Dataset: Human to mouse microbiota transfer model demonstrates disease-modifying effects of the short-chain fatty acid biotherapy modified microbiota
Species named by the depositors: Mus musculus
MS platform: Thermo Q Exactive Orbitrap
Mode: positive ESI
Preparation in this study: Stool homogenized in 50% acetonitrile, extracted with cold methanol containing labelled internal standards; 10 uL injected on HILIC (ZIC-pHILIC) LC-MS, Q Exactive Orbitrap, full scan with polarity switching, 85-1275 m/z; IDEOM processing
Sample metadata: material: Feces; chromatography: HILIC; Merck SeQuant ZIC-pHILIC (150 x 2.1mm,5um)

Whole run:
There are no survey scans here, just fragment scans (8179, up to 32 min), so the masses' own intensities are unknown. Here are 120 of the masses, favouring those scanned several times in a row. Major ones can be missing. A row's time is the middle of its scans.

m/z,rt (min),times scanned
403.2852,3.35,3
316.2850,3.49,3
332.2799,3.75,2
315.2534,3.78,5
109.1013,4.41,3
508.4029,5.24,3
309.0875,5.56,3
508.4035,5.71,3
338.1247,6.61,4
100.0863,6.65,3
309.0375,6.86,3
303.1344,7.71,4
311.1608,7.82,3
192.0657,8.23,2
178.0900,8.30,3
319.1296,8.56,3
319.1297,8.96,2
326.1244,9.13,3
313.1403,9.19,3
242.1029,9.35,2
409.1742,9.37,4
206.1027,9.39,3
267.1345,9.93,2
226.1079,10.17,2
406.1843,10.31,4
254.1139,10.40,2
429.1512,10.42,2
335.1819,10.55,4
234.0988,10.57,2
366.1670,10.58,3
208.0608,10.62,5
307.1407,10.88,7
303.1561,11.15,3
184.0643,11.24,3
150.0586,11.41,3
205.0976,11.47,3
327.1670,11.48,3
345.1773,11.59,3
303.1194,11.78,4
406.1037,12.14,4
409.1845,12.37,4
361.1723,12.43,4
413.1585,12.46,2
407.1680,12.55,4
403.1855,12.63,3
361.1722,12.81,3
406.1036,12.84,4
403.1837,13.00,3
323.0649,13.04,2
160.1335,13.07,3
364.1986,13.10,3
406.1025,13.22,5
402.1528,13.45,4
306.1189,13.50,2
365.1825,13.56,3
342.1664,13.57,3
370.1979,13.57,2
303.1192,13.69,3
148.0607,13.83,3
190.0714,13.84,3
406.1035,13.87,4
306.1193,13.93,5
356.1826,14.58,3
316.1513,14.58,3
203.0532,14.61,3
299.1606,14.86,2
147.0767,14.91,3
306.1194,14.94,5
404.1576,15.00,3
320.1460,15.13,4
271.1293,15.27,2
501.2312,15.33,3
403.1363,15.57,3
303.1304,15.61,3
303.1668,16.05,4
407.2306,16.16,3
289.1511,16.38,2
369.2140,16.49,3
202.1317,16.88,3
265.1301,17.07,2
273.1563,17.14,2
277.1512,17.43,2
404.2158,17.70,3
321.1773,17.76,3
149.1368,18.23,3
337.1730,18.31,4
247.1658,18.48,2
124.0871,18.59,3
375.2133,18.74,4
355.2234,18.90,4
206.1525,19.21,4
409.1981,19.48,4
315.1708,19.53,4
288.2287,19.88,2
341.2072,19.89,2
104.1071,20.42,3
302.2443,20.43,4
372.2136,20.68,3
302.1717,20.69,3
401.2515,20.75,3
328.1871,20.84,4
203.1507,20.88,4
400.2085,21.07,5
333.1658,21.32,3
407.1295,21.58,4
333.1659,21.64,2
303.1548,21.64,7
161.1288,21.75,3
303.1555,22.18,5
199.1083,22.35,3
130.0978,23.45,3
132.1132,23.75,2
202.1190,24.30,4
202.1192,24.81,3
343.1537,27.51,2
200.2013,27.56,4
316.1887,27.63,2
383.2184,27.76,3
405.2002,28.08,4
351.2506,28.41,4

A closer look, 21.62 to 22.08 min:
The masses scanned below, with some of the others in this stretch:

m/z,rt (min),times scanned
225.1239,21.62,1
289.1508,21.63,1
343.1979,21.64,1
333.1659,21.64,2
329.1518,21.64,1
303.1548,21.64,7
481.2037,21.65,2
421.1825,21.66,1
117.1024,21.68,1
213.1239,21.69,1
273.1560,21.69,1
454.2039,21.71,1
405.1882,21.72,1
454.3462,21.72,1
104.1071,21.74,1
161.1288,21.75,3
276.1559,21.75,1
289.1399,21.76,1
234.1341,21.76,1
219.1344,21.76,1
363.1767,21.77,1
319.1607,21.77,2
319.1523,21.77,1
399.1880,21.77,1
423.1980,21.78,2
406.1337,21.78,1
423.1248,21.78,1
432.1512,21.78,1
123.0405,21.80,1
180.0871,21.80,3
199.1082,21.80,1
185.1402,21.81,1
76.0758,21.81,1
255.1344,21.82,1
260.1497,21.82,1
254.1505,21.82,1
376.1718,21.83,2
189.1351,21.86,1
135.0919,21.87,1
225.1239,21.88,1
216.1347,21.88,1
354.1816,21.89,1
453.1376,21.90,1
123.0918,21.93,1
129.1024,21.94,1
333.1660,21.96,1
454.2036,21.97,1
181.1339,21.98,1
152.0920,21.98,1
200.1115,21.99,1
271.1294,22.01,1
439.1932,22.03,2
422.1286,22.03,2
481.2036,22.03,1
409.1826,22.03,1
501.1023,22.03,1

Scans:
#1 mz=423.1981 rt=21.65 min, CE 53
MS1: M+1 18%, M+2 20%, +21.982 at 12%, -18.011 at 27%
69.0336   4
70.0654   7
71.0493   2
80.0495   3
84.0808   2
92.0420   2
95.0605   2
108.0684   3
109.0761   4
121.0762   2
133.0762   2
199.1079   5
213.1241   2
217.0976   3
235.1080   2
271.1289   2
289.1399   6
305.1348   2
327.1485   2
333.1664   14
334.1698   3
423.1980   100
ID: Formula candidates: C17H31N2O10+, score 0.59. The first would be C17H30N2O10 as [M+H]+. Under C17H31N2O10+: assigned product ions: 333.1664 C14H25N2O7+, 305.1348 C12H21N2O7+, 289.1399 C12H21N2O6+, 271.1289 C12H19N2O5+, 217.0976 C12H13N2O2+, 213.1241 C10H17N2O3+, 199.1079 C9H15N2O3+, 133.0762 C8H9N2+, 121.0762 C7H9N2+, 109.0761 C6H9N2+, 95.0605 C5H7N2+, 84.0808 C5H10N+, 80.0495 C5H6N+, 71.0493 C4H7O+, 70.0654 C4H8N+, 69.0336 C4H5O+.

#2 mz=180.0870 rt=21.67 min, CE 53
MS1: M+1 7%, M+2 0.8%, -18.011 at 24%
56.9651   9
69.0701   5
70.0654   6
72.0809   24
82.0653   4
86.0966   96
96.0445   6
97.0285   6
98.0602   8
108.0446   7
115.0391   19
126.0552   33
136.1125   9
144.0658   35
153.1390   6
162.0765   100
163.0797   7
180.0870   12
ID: Likely formula C6H13NO5 ([M+H]+, ion C6H14NO5+). Confidence 0.99.
Peak assignments:
  69.0701: C5H9+
  70.0654: C4H8N+
  72.0809: C4H10N+
  82.0653: C5H8N+
  96.0445: C5H6NO+
  97.0285: C5H5O2+
  98.0602: C5H8NO+
  108.0446: C6H6NO+
  115.0391: C5H7O3+
  126.0552: C6H8NO2+ (3 H2O lost)
  144.0658: C6H10NO3+ (2 H2O lost)
  162.0765: C6H12NO4+ (H2O lost)
  180.0870: precursor

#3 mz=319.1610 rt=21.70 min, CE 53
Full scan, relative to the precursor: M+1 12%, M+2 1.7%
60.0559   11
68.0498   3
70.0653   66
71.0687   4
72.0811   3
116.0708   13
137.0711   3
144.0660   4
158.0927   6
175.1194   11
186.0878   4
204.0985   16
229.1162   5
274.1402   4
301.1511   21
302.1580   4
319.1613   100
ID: Likely formula C12H22N4O6 ([M+H]+, ion C12H23N4O6+). Confidence 0.80. Class: Carboxylic acids and derivatives.
Possible structures for C12H22N4O6 [M+H]+ (probability):
  Imidazolone A, NC(CCCN=C1NC(=O)C(CC(O)C(O)CO)N1)C(=O)O, p=0.11
  NC1=NC(CC(O)C(O)CO)C(=O)N1CCCC(N)C(=O)O, p=0.10
  NC(CCCN=C1NC(C(=O)O)CC(C(O)CO)N1)C(=O)O (in silico), p=0.03
  NC(CCCN=C1NCC(C(=O)C(O)C(O)CO)N1)C(=O)O (in silico), p=0.03
  other, p=0.73
Peak assignments:
  68.0498: C4H6N+
  70.0653: C4H8N+
  72.0811: C4H10N+
  116.0708: C5H10NO2+
  137.0711: C7H9N2O+
  144.0660: C6H10NO3+
  158.0927: C6H12N3O2+
  175.1194: C6H15N4O2+
  186.0878: C7H12N3O3+
  204.0985: C7H14N3O4+
  274.1402: C11H20N3O5+ (CH3NO lost)
  301.1511: C12H21N4O5+ (H2O lost)
  319.1613: precursor

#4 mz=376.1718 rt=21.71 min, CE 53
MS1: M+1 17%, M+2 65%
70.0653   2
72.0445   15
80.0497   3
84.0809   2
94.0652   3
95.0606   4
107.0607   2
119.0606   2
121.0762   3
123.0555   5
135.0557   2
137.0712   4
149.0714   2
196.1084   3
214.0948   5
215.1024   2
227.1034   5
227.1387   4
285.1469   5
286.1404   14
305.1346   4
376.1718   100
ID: Mass differences fit C6H12O6 to 196.1084. By mass alone: 137.0712 C7H9N2O+, 123.0555 C6H7N2O+, 121.0762 C7H9N2+, 119.0606 C7H7N2+, 107.0607 C6H7N2+, 95.0606 C5H7N2+, 94.0652 C6H8N+, 84.0809 C5H10N+, 80.0497 C5H6N+, 72.0445 C3H6NO+, 70.0653 C4H8N+. Possible markers: 84.0809 (lysine or pipecolate immonium).

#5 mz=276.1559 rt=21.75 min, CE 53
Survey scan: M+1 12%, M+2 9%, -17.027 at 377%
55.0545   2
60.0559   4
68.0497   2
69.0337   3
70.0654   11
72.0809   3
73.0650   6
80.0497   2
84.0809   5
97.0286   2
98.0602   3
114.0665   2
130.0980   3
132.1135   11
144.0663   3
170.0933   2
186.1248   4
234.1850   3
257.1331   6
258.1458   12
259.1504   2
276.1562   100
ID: Best ion formula, uncertain: C11H22N3O5+. Confidence 0.63.
Peak assignments:
  55.0545: C4H7+
  68.0497: C4H6N+
  69.0337: C4H5O+
  70.0654: C4H8N+
  72.0809: C4H10N+
  73.0650: C4H9O+
  80.0497: C5H6N+
  84.0809: C5H10N+
  97.0286: C5H5O2+
  98.0602: C5H8NO+
  114.0665: C4H8N3O+
  130.0980: C5H12N3O+
  132.1135: C5H14N3O+
  144.0663: C6H10NO3+
  170.0933: C7H12N3O2+
  186.1248: C8H16N3O2+ (C3H6O3 lost)
  258.1458: C11H20N3O4+ (H2O lost)
  276.1562: precursor

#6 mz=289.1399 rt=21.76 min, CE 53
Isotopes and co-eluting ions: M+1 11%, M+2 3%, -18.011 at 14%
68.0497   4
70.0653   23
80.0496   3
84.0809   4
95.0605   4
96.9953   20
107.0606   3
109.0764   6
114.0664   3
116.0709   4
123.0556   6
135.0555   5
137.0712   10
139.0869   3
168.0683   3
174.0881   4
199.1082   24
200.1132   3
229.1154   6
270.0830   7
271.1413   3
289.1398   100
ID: Best ion formula, uncertain: C12H21N2O6+. Confidence 0.63.
Peak assignments:
  68.0497: C4H6N+
  70.0653: C4H8N+
  80.0496: C5H6N+
  84.0809: C5H10N+
  95.0605: C5H7N2+
  107.0606: C6H7N2+
  109.0764: C6H9N2+
  116.0709: C5H10NO2+
  123.0556: C6H7N2O+
  135.0555: C7H7N2O+
  137.0712: C7H9N2O+
  139.0869: C7H11N2O+
  168.0683: C11H8N2+•
  199.1082: C9H15N2O3+ (C3H6O3 lost)
  289.1398: precursor

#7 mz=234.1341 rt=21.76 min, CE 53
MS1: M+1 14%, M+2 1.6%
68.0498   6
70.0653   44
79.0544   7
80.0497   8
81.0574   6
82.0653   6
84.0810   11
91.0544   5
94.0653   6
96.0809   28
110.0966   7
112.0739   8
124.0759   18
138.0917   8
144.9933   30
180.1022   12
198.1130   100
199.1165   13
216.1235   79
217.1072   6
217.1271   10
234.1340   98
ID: Likely formula C10H19NO5 ([M+H]+, ion C10H20NO5+). Confidence 0.93.
Peak assignments:
  68.0498: C4H6N+
  70.0653: C4H8N+
  79.0544: C6H7+
  80.0497: C5H6N+
  82.0653: C5H8N+
  84.0810: C5H10N+
  91.0544: C7H7+
  94.0653: C6H8N+
  96.0809: C6H10N+
  110.0966: C7H12N+
  124.0759: C7H10NO+
  138.0917: C8H12NO+
  180.1022: C10H14NO2+ (3 H2O lost)
  198.1130: C10H16NO3+ (2 H2O lost)
  216.1235: C10H18NO4+ (H2O lost)
  217.1072: C10H17O5+ (NH3 lost)
  234.1340: precursor

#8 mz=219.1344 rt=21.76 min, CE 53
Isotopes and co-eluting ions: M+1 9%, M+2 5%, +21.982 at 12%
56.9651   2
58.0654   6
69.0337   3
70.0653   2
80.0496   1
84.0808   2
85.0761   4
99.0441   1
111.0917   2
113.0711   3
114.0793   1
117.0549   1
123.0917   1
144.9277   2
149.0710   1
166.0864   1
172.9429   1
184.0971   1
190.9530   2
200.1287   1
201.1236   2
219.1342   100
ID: Likely formula C9H18N2O4 ([M+H]+, ion C9H19N2O4+). Confidence 0.95.
Peak assignments:
  58.0654: C3H8N+
  69.0337: C4H5O+
  70.0653: C4H8N+
  80.0496: C5H6N+
  84.0808: C5H10N+
  85.0761: C4H9N2+
  99.0441: C5H7O2+
  111.0917: C6H11N2+
  113.0711: C5H9N2O+
  117.0549: C5H9O3+
  123.0917: C7H11N2+
  149.0710: C8H9N2O+
  166.0864: C9H12NO2+ (2 H2O + NH3 lost)
  184.0971: C9H14NO3+ (H2O + NH3 lost)
  201.1236: C9H17N2O3+ (H2O lost)
  219.1342: precursor

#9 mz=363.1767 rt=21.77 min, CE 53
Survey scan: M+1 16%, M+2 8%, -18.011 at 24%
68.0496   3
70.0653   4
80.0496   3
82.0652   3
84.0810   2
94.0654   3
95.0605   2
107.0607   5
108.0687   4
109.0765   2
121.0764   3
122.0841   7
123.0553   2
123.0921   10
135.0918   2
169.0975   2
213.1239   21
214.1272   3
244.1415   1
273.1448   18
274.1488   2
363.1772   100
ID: Best formula C15H26N2O8 as [M+H]+; not identified further.
Peak assignments:
  68.0496: C4H6N+
  70.0653: C4H8N+
  80.0496: C5H6N+
  82.0652: C5H8N+
  84.0810: C5H10N+
  94.0654: C6H8N+
  95.0605: C5H7N2+
  107.0607: C6H7N2+
  108.0687: C6H8N2+•
  109.0765: C6H9N2+
  121.0764: C7H9N2+
  122.0841: C7H10N2+•
  123.0553: C6H7N2O+
  123.0921: C7H11N2+
  135.0918: C8H11N2+
  169.0975: C8H13N2O2+
  213.1239: C10H17N2O3+
  273.1448: C12H21N2O5+ (C3H6O3 lost)
  363.1772: precursor

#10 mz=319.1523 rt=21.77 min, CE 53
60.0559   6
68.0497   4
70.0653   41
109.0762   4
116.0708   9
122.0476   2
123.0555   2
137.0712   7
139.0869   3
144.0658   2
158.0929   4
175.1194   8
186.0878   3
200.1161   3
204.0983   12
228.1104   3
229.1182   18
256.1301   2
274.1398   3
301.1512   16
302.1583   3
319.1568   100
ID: By mass alone: 158.0929 C6H12N3O2+, 144.0658 C6H10NO3+, 139.0869 C7H11N2O+, 137.0712 C7H9N2O+, 123.0555 C6H7N2O+, 116.0708 C5H10NO2+, 109.0762 C6H9N2+, 70.0653 C4H8N+, 68.0497 C4H6N+. Possible markers: 70.0653 (proline immonium). The spectrum may be mixed.

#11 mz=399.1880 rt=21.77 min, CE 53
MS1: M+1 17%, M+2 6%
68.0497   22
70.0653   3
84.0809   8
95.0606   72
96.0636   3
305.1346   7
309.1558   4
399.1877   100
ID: Formula candidates: C17H27N4O7+, score 0.53. The first would be C17H26N4O7 as [M+H]+. Under C17H27N4O7+: assigned ions: 309.1558 C14H21N4O4+, 305.1346 C12H21N2O7+, 95.0606 C5H7N2+, 84.0809 C5H10N+, 70.0653 C4H8N+, 68.0497 C4H6N+.

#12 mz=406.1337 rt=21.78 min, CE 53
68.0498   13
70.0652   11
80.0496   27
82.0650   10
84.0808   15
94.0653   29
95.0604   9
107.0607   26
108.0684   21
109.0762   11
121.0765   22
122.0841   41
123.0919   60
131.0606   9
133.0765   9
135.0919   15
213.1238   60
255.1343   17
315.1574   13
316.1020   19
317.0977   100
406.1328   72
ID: By mass alone: 135.0919 C8H11N2+, 133.0765 C8H9N2+, 131.0606 C8H7N2+, 123.0919 C7H11N2+, 121.0765 C7H9N2+, 109.0762 C6H9N2+, 107.0607 C6H7N2+, 95.0604 C5H7N2+, 94.0653 C6H8N+, 84.0808 C5H10N+, 82.0650 C5H8N+, 80.0496 C5H6N+, 70.0652 C4H8N+, 68.0498 C4H6N+.

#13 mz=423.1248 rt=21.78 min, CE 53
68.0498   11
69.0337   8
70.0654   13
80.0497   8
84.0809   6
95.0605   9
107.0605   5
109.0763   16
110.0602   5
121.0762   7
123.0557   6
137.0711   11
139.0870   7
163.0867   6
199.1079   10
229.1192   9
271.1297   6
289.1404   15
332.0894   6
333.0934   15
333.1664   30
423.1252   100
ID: By mass alone: 139.0870 C7H11N2O+, 137.0711 C7H9N2O+, 123.0557 C6H7N2O+, 121.0762 C7H9N2+, 110.0602 C6H8NO+, 109.0763 C6H9N2+, 107.0605 C6H7N2+, 95.0605 C5H7N2+, 84.0809 C5H10N+, 80.0497 C5H6N+, 70.0654 C4H8N+, 69.0337 C4H5O+, 68.0498 C4H6N+. Possible markers: 84.0809 (lysine or pipecolate immonium), 70.0654 (proline immonium). The spectrum may be mixed.

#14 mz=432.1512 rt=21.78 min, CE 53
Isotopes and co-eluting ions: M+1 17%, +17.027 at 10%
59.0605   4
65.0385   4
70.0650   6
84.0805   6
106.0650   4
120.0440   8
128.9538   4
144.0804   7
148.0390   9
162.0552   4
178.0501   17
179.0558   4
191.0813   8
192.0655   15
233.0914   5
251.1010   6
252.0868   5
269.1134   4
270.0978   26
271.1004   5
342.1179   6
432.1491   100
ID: Mass differences fit C6H10O5 to 270.0978, C6H12O6 to 252.0868. By mass alone: 144.0804 C10H10N+, 106.0650 C7H8N+, 84.0805 C5H10N+, 70.0650 C4H8N+, 65.0385 C5H5+, 59.0605 C2H7N2+. Possible markers: 84.0805 (lysine or pipecolate immonium), 70.0650 (proline immonium).

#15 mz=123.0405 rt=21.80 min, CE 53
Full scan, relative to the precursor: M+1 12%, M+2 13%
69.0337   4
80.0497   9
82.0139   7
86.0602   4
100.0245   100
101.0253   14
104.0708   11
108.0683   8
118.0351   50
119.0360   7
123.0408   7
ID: Reads as magnesium adduct ion (MgC4H7N2O+). Confidence 0.89.

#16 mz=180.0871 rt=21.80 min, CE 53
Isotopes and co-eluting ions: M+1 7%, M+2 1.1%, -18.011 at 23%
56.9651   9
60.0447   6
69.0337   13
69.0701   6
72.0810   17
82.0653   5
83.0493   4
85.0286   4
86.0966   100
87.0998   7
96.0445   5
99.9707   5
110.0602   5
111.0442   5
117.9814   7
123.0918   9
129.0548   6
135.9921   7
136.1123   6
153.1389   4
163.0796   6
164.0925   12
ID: Best ion formula, uncertain: C6H14NO5+. Confidence 0.86.
Possible structures for C6H13NO5 [M+H]+ (probability):
  Glucosamine, NC1C(O)OC(CO)C(O)C1O, p=0.26
  3-amino-3-deoxy-glucopyranose, NC1C(O)C(O)OC(CO)C1O, p=0.11
  Nojirimycin, OCC1NC(O)C(O)C(O)C1O, p=0.06
  other, p=0.57
Peak assignments:
  60.0447: C2H6NO+
  69.0337: C4H5O+
  69.0701: C5H9+
  72.0810: C4H10N+
  82.0653: C5H8N+
  83.0493: C5H7O+
  85.0286: C4H5O2+
  96.0445: C5H6NO+

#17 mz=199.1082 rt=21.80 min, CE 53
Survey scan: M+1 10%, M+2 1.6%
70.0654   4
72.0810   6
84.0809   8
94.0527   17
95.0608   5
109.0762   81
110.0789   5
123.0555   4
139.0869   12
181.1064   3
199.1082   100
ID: Ion formula C9H15N2O3+; adduct and structure open. Another ion of the same compound would help confirm this. Confidence 0.96.
Peak assignments:
  70.0654: C4H8N+
  72.0810: C4H10N+
  84.0809: C5H10N+
  94.0527: C5H6N2+•
  95.0608: C5H7N2+
  109.0762: C6H9N2+ (C3H6O3 lost)
  123.0555: C6H7N2O+ (C3H8O2 lost)
  139.0869: C7H11N2O+ (C2H4O2 lost)
  199.1082: precursor

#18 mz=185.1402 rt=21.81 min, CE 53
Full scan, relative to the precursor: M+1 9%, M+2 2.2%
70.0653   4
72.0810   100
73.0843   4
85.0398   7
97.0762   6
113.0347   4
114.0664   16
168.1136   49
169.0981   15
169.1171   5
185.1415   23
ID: Likely formula C8H16N4O ([M+H]+, ion C8H17N4O+). Confidence 0.92.
Peak assignments:
  70.0653: C4H8N+
  72.0810: C4H10N+
  85.0398: C3H5N2O+
  97.0762: C5H9N2+ (C3H8N2O lost)
  114.0664: C4H8N3O+ (C4H9N lost)
  168.1136: C8H14N3O+ (NH3 lost)
  185.1415: precursor

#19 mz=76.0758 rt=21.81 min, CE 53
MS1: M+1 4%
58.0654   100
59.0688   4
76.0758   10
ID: Likely formula C3H9NO ([M+H]+, ion C3H10NO+). Confidence 0.98. Class: Organonitrogen compounds.
Possible structures for C3H9NO [M+H]+ (probability):
  1-Amino-2-propanol, CC(O)CN, p=0.39
  3-Amino-1-propanol, NCCCO, p=0.10
  Alaninol, CC(N)CO, p=0.05
  other, p=0.46
Peak assignments:
  58.0654: C3H8N+ (H2O lost)
  76.0758: precursor

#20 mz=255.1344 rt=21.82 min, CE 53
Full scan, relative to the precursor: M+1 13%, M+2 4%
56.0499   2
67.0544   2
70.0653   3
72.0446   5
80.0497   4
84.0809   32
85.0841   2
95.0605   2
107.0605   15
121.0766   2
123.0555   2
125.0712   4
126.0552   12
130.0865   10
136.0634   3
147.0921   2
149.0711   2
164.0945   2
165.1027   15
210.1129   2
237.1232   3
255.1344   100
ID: Best ion formula, uncertain: C12H19N2O4+. Confidence 0.83. Class: Carboxylic acids and derivatives.
Peak assignments:
  56.0499: C3H6N+
  67.0544: C5H7+
  70.0653: C4H8N+
  72.0446: C3H6NO+
  80.0497: C5H6N+
  84.0809: C5H10N+
  95.0605: C5H7N2+
  107.0605: C6H7N2+
  121.0766: C7H9N2+
  123.0555: C6H7N2O+
  125.0712: C6H9N2O+
  126.0552: C6H8NO2+
  130.0865: C6H12NO2+
  147.0921: C9H11N2+
  149.0711: C8H9N2O+
  165.1027: C9H13N2O+ (C3H6O3 lost)
  210.1129: C11H16NO3+ (CH3NO lost)
  237.1232: C12H17N2O3+ (H2O lost)
  255.1344: precursor

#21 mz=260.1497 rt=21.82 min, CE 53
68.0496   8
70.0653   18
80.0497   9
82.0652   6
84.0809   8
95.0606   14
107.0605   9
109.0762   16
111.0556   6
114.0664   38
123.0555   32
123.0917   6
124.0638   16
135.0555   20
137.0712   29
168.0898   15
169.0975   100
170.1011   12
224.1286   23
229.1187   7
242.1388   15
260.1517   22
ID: Best ion formula, uncertain: C12H22NO5+. The call may need more than this one scan. The spectrum may be mixed.

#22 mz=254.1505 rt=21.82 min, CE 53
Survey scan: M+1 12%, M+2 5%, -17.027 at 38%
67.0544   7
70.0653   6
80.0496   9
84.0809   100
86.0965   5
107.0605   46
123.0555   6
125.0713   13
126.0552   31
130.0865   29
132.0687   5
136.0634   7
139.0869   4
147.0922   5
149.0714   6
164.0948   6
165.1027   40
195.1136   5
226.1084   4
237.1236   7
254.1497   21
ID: Best ion formula, uncertain: C12H20N3O3+. Confidence 0.58.
Peak assignments:
  67.0544: C5H7+
  70.0653: C4H8N+
  80.0496: C5H6N+
  84.0809: C5H10N+
  86.0965: C5H12N+
  107.0605: C6H7N2+
  123.0555: C6H7N2O+
  125.0713: C6H9N2O+
  126.0552: C6H8NO2+
  130.0865: C6H12NO2+
  139.0869: C7H11N2O+
  147.0922: C9H11N2+
  149.0714: C8H9N2O+
  165.1027: C9H13N2O+ (C3H7NO2 lost)
  195.1136: C10H15N2O2+ (C2H5NO lost)
  237.1236: C12H17N2O3+ (NH3 lost)
  254.1497: precursor

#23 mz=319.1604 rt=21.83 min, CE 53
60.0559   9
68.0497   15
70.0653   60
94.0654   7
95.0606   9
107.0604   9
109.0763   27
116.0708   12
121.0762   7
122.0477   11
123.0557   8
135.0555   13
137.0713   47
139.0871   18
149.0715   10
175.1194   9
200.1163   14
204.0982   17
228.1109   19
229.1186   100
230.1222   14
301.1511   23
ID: By mass alone: 139.0871 C7H11N2O+, 137.0713 C7H9N2O+, 123.0557 C6H7N2O+, 121.0762 C7H9N2+, 116.0708 C5H10NO2+, 109.0763 C6H9N2+, 107.0604 C6H7N2+, 95.0606 C5H7N2+, 94.0654 C6H8N+, 70.0653 C4H8N+, 68.0497 C4H6N+. Possible markers: 70.0653 (proline immonium).

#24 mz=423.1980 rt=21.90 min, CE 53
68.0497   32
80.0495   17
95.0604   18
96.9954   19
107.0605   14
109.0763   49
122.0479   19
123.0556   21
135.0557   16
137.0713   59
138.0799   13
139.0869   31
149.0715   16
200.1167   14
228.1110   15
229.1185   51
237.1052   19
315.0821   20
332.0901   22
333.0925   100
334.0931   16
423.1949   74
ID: By mass alone: 139.0869 C7H11N2O+, 137.0713 C7H9N2O+, 123.0556 C6H7N2O+, 109.0763 C6H9N2+, 107.0605 C6H7N2+, 95.0604 C5H7N2+, 80.0495 C5H6N+, 68.0497 C4H6N+. The spectrum may be mixed.

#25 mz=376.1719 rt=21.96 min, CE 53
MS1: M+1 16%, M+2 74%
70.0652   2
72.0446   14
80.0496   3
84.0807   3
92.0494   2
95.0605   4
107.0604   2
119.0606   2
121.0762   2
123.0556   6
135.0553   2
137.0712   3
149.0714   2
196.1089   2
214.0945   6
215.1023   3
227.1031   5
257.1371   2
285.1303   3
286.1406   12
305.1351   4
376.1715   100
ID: Mass differences fit C6H12O6 to 196.1089. Formula candidates: C15H26N3O8+, score 0.75. The first would be C15H25N3O8 as [M+H]+. Under C15H26N3O8+: fragment formulas: 305.1351 C12H21N2O7+, 286.1406 C12H20N3O5+, 285.1303 C9H21N2O8+, 227.1031 C10H15N2O4+, 215.1023 C9H15N2O4+, 196.1089 C9H14N3O2+, 149.0714 C8H9N2O+, 137.0712 C7H9N2O+, 135.0553 C7H7N2O+, 123.0556 C6H7N2O+, 121.0762 C7H9N2+, 119.0606 C7H7N2+, 107.0604 C6H7N2+, 95.0605 C5H7N2+, 92.0494 C6H6N+, 84.0807 C5H10N+, 80.0496 C5H6N+, 72.0446 C3H6NO+, 70.0652 C4H8N+.

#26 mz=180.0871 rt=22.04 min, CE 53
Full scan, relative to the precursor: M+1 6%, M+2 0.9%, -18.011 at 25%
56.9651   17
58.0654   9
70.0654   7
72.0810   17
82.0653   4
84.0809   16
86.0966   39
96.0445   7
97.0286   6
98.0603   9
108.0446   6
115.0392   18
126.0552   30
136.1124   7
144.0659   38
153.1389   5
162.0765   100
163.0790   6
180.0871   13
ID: Ion formula C6H14NO5+; adduct and structure open. Confidence 1.00.
Peak assignments:
  58.0654: C3H8N+
  70.0654: C4H8N+
  72.0810: C4H10N+
  82.0653: C5H8N+
  84.0809: C5H10N+ (CH4O5 lost)
  96.0445: C5H6NO+
  97.0286: C5H5O2+
  98.0603: C5H8NO+
  108.0446: C6H6NO+
  115.0392: C5H7O3+
  126.0552: C6H8NO2+ (3 H2O lost)
  144.0659: C6H10NO3+ (2 H2O lost)
  162.0765: C6H12NO4+ (H2O lost)
  180.0871: precursor

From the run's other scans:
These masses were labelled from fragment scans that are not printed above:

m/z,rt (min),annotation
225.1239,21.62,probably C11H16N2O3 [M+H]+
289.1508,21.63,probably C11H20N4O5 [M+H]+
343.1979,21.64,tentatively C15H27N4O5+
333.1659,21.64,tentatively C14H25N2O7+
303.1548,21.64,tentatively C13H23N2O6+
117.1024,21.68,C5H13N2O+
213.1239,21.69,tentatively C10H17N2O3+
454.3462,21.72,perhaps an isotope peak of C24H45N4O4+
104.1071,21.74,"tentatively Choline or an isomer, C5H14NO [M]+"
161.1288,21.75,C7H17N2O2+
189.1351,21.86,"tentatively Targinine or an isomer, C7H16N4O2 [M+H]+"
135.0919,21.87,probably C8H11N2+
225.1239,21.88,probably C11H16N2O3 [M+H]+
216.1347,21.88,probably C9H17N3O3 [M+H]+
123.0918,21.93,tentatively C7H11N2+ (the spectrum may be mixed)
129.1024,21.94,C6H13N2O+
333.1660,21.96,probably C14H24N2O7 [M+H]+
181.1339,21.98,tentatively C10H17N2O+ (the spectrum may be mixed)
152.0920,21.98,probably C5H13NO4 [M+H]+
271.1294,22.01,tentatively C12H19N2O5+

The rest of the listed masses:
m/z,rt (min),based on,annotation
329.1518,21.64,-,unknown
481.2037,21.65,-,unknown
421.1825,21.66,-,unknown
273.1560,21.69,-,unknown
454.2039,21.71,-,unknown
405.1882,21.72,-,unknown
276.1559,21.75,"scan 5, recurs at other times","tentatively C11H22N3O5+ (perhaps background, or a peak's tail)"
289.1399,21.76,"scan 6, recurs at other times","tentatively C12H21N2O6+ (perhaps background, or a peak's tail)"
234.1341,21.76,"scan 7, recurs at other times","probably C10H19NO5 [M+H]+ (perhaps background, or a peak's tail)"
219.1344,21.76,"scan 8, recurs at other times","probably C9H18N2O4 [M+H]+ (perhaps background, or a peak's tail)"
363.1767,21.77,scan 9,probably C15H26N2O8 [M+H]+
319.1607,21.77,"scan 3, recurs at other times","probably C12H22N4O6 [M+H]+ (perhaps background, or a peak's tail)"
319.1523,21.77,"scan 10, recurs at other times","unknown (perhaps background, or a peak's tail)"
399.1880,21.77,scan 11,unknown
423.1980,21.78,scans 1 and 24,unknown
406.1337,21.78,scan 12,unknown
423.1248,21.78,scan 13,unknown
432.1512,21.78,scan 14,unknown
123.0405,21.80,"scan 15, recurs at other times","probably a magnesium adduct ion (perhaps background, or a peak's tail)"
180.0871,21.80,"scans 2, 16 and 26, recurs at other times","probably C6H13NO5 [M+H]+ (perhaps background, or a peak's tail)"
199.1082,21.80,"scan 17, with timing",probably [M+H-NH3]+ of the molecule that gives 216.1347 (C9H17N3O3)
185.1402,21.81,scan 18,probably C8H16N4O [M+H]+
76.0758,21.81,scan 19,probably C3H9NO [M+H]+
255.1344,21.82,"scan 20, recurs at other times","tentatively C12H19N2O4+ (perhaps background, or a peak's tail)"
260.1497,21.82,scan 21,tentatively C12H22NO5+ (the spectrum may be mixed)
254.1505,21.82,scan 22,tentatively C12H20N3O3+
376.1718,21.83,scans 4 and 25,unknown
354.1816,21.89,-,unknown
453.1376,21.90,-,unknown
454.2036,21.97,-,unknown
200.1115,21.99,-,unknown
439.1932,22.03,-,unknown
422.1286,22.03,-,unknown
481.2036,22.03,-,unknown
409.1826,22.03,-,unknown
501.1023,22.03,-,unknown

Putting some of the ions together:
- At 21.88 min, 2 masses probably come from one molecule, C9H17N3O3: 216.1347 [M+H]+ and 199.1082 [M+H-NH3]+.